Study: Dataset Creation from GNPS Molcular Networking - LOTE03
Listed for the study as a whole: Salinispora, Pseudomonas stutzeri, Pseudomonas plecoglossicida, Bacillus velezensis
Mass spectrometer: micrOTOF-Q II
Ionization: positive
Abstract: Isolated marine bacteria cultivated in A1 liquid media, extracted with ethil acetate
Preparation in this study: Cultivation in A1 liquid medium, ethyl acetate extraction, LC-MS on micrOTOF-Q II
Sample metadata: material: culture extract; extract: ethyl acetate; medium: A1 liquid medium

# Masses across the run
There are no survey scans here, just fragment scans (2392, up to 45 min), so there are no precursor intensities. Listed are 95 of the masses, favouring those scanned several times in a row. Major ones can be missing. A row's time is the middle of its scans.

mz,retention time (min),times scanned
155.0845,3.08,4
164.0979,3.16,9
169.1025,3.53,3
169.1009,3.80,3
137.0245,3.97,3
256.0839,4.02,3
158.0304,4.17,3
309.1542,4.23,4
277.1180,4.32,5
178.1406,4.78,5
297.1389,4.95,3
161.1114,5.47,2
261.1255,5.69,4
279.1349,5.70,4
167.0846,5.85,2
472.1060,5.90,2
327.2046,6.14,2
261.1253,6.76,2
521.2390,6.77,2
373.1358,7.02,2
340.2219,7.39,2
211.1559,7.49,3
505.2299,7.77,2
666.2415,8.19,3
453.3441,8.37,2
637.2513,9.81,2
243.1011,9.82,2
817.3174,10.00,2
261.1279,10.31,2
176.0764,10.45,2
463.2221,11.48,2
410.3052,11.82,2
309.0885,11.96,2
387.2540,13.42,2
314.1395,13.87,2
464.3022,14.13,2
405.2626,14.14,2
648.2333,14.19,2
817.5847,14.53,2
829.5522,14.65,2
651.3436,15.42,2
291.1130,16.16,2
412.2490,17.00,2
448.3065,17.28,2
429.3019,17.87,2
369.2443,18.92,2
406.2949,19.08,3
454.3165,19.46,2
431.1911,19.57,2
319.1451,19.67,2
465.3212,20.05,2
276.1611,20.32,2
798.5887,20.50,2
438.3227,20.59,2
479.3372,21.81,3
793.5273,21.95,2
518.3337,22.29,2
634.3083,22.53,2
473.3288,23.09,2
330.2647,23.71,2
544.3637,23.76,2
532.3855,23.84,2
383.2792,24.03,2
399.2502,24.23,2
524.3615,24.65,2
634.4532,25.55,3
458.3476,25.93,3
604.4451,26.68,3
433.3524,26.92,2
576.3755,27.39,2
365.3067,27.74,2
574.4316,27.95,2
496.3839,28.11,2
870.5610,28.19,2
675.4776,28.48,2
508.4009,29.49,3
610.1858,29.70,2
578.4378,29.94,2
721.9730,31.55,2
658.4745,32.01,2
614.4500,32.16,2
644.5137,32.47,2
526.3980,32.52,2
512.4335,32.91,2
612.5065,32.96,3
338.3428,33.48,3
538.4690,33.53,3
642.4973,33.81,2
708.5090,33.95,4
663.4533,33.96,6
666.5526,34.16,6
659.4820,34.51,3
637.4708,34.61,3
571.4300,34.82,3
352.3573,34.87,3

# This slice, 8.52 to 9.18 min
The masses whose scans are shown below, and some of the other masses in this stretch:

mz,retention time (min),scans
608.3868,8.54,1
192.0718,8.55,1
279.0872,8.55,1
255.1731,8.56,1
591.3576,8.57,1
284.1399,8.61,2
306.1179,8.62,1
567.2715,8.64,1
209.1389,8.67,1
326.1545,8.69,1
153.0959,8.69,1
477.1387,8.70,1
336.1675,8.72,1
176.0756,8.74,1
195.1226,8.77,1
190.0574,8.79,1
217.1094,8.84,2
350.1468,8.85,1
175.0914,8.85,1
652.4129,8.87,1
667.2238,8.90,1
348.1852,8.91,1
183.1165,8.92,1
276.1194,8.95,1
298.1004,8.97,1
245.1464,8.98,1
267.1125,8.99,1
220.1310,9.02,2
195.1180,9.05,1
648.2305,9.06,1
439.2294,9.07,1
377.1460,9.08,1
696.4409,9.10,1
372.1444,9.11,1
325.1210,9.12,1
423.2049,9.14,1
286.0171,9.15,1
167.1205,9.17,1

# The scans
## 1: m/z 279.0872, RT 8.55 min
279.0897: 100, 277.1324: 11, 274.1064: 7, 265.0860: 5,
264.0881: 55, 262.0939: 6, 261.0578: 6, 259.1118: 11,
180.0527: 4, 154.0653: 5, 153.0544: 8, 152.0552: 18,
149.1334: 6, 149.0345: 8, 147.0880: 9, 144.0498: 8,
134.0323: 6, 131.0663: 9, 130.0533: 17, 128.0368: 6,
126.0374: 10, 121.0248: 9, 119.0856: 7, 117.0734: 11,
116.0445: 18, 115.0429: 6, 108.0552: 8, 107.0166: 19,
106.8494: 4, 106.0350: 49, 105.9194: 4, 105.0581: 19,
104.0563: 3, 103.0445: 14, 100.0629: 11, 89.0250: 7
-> Small ions: 119.0856 C9H11+, 108.0552 C5H6N3+. No confident formula. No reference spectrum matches.

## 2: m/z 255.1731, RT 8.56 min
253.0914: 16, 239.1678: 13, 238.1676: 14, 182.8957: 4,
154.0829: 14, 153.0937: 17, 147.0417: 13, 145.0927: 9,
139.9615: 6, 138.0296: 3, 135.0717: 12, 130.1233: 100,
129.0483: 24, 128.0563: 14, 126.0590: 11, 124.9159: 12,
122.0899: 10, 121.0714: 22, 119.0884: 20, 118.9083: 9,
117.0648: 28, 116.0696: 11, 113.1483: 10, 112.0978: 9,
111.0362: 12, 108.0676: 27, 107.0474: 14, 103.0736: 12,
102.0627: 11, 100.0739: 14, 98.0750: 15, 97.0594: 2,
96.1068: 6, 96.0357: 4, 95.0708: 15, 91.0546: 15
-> Small ions: 91.0546 C7H7+. Possible markers: 91.0546 (benzyl or tropylium). No confident formula. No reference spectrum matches.

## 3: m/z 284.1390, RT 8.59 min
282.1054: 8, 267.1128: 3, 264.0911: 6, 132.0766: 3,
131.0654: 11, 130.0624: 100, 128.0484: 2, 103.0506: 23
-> [M+H]+ of C16H17N3O2; a weak lead is cyclo(L-Trp-L-Pro), O=C1NC(Cc2c[nH]c3ccccc23)C(=O)N2CCCC12 or something close to it. Estimated probability 0.54.
Peak assignments:
103.0506 = C3H7N2O2+
130.0624 = C4H8N3O2+
Ranked candidates for C16H17N3O2 [M+H]+:
cyclo(L-Trp-L-Pro), O=C1NC(Cc2c[nH]c3ccccc23)C(=O)N2CCCC12 40%
none of these 60%

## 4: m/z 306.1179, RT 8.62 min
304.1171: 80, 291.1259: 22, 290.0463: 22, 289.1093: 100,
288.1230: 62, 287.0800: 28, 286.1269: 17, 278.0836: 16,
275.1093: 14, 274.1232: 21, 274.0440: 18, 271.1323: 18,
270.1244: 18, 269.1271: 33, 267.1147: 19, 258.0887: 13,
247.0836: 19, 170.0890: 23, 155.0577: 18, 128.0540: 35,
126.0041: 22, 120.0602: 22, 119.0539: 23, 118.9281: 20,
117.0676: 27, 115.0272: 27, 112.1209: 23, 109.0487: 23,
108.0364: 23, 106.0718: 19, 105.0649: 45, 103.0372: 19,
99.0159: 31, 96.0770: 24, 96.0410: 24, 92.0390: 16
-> Losses from the precursor: C8H13NO5 to 103.0372. Small ions: 109.0487 C3H9O4+, 105.0649 C3H9N2O2+. No confident formula. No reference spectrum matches.

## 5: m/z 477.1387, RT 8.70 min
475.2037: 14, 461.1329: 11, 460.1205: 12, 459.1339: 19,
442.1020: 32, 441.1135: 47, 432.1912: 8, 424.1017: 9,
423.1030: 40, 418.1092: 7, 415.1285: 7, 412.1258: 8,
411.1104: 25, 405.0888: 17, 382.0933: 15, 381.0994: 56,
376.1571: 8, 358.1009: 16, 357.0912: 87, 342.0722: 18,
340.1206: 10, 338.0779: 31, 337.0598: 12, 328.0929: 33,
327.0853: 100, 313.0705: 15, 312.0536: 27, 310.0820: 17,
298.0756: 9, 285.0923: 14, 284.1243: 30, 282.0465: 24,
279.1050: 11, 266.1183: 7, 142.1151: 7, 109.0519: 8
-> Likely formula C23H24O11 ([M+H]+, ion C23H25O11+).

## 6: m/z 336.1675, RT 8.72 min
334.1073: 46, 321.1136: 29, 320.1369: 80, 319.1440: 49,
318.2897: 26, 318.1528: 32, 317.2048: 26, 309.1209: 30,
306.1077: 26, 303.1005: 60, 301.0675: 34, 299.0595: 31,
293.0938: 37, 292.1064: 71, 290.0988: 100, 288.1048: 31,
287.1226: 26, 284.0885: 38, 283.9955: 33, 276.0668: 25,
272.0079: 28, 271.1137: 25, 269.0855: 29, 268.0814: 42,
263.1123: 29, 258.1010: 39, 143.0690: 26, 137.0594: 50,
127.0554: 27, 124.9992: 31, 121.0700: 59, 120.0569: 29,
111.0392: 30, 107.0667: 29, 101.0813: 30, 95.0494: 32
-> Small ions: 127.0554 C10H7+, 101.0813 C3H9N4+. No confident formula. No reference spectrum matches.

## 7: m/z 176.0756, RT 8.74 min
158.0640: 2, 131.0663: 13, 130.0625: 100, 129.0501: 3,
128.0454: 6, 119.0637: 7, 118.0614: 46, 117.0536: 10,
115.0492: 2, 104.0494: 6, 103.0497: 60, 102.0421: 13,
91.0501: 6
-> Small ions: 103.0497 C3H7N2O2+. No confident formula. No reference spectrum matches.

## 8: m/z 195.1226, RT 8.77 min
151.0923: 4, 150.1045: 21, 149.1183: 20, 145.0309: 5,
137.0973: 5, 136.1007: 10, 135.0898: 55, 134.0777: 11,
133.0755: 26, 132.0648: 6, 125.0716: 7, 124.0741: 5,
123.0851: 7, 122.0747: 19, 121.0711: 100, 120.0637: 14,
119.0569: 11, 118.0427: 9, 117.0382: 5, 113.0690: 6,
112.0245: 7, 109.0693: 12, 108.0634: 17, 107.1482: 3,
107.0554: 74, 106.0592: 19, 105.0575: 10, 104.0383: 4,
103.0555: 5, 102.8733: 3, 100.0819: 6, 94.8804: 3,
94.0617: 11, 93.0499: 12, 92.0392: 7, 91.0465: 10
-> Small ions: 149.1183 C7H17O3+, 133.0755 C8H9N2+. No confident formula. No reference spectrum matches.

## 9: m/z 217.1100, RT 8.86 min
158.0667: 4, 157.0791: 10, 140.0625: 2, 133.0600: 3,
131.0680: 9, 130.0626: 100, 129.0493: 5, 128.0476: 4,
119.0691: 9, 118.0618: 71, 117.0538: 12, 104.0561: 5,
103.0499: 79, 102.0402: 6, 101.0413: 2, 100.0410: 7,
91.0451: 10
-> No confident formula. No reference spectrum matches.

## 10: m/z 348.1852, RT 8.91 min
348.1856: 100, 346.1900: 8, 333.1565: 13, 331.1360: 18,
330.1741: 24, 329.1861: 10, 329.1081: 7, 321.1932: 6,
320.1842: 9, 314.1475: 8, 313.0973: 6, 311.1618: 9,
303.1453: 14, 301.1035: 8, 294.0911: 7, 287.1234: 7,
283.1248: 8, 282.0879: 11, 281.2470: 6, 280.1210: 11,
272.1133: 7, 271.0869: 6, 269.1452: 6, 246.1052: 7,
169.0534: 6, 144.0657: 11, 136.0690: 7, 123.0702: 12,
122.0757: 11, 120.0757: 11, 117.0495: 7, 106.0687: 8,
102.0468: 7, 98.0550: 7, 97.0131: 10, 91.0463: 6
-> Losses from the precursor: H2O to 330.1741, C5H8 to 280.1210. Small ions: 144.0657 C6H10NO3+. No confident formula. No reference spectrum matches.

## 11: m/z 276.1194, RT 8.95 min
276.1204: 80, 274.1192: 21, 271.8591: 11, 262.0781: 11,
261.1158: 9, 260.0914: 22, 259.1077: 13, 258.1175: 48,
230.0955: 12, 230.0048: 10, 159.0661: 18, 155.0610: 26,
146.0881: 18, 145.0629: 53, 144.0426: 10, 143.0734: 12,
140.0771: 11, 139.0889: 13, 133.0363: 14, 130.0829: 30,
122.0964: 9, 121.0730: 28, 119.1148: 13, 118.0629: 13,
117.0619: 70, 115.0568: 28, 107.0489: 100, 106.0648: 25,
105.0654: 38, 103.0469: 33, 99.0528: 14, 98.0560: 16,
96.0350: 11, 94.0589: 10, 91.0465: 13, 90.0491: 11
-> Small ions: 122.0964 C8H12N+, 106.0648 C7H8N+, 105.0654 C3H9N2O2+. No confident formula. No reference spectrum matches.

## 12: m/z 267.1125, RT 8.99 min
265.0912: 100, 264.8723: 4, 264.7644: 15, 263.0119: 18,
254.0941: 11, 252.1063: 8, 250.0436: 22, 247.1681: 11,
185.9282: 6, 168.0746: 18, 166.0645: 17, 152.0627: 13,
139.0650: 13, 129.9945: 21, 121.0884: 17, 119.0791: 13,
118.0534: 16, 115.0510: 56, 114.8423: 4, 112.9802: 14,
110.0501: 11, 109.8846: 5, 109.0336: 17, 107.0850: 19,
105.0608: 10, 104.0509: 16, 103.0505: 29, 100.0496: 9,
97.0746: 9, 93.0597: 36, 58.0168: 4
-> Small ions: 107.0850 C8H11+, 100.0496 C3H6N3O+. No confident formula. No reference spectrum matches.

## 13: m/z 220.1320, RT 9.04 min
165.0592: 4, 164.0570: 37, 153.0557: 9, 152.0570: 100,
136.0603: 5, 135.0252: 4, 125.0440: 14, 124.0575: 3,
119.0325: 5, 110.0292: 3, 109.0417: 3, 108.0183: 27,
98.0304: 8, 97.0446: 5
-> No confident formula. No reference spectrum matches.

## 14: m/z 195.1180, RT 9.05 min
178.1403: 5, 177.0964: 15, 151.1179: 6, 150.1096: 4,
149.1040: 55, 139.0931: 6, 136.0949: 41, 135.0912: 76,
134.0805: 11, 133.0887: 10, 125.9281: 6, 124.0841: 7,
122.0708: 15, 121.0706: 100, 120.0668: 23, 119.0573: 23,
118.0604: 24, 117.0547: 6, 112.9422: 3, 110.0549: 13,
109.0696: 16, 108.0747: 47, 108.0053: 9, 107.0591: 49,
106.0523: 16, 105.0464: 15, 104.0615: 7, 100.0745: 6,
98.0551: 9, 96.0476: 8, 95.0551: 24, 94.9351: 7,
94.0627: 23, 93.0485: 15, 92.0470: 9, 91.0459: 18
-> No confident formula. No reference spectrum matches.

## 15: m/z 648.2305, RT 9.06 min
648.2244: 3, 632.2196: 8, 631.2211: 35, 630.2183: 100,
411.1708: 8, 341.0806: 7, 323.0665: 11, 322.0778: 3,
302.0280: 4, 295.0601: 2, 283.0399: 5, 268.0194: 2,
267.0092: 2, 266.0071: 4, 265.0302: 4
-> Losses from the precursor: H2O to 630.2183. Formula candidates: C29H39NNaO14+ 0.15. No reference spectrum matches.

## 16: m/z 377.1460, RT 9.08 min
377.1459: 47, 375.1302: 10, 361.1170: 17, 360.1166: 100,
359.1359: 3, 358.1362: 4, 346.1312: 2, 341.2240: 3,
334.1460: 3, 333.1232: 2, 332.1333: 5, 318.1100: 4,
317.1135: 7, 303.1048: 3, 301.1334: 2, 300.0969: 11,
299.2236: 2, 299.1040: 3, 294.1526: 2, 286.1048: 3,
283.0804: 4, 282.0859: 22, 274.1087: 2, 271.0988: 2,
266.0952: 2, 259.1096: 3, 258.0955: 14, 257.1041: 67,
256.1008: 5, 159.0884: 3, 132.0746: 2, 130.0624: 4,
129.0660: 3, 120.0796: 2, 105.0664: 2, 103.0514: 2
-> Composition C17H21N4O6+; not identified further.

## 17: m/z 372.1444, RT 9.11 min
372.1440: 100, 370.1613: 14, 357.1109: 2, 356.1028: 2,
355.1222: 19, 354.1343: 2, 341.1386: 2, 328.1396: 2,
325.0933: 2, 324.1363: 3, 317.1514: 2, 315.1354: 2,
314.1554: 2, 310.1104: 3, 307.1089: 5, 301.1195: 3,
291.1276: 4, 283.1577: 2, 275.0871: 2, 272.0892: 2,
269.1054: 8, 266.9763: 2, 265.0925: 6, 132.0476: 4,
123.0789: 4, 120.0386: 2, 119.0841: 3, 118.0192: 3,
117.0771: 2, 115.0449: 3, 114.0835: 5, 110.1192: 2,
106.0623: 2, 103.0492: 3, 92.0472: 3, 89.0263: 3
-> Ion formula probably C20H22NO6+.

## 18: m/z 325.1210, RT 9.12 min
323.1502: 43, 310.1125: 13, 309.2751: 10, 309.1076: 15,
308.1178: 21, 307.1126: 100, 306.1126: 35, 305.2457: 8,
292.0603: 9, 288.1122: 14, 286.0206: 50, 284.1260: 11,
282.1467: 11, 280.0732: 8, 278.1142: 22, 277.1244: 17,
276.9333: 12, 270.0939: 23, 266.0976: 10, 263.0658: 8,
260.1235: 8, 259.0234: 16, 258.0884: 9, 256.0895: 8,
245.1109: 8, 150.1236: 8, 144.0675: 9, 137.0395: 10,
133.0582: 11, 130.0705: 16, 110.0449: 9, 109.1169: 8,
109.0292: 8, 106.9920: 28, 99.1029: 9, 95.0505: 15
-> Small ions: 150.1236 C5H16N3O2+, 109.0292 C6H5O2+. No confident formula. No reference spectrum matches.

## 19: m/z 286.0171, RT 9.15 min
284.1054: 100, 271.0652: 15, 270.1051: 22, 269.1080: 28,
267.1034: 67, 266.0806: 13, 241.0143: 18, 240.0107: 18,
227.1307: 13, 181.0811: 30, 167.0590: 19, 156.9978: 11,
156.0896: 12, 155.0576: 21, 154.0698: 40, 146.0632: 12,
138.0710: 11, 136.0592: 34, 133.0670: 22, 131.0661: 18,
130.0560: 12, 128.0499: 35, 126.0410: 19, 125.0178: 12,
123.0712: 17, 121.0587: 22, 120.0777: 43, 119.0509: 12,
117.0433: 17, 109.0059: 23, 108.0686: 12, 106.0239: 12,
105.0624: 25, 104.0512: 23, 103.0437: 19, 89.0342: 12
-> Losses from the precursor: CH2O2 to 240.0107. Small ions: 128.0499 C9H6N+. No confident formula. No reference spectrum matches.

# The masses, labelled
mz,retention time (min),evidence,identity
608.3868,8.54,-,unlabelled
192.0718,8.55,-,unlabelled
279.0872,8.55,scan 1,unlabelled
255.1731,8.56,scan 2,unlabelled
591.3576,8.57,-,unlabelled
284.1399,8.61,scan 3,"tentatively cyclo(L-Trp-L-Pro) or an isomer, C16H17N3O2 [M+H]+"
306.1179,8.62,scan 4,unlabelled
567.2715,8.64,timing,probably [2M+H]+ of the molecule that gives 284.1399 (tentatively cyclo(L-Trp-L-Pro) or an isomer)
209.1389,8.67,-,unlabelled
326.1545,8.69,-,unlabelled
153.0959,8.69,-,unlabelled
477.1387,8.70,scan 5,probably C23H24O11 [M+H]+
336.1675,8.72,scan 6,unlabelled
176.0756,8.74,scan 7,unlabelled
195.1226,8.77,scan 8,unlabelled
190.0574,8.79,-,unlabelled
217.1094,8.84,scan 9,unlabelled
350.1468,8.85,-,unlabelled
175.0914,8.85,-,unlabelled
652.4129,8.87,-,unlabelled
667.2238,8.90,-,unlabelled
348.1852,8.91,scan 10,unlabelled
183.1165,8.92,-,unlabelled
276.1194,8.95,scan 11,unlabelled
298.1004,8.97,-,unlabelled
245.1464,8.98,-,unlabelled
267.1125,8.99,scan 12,unlabelled
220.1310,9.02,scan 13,unlabelled
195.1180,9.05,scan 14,unlabelled
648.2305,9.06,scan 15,unlabelled
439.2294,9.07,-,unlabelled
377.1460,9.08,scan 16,probably C17H21N4O6+
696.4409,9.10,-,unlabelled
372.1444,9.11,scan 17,tentatively C20H22NO6+
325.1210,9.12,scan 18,unlabelled
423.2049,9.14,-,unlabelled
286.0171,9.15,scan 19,unlabelled
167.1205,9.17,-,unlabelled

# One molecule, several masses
- At 8.61 min, 2 masses probably come from one molecule, tentatively cyclo(L-Trp-L-Pro) or an isomer (C16H17N3O2): 284.1399 [M+H]+ and 567.2715 [2M+H]+.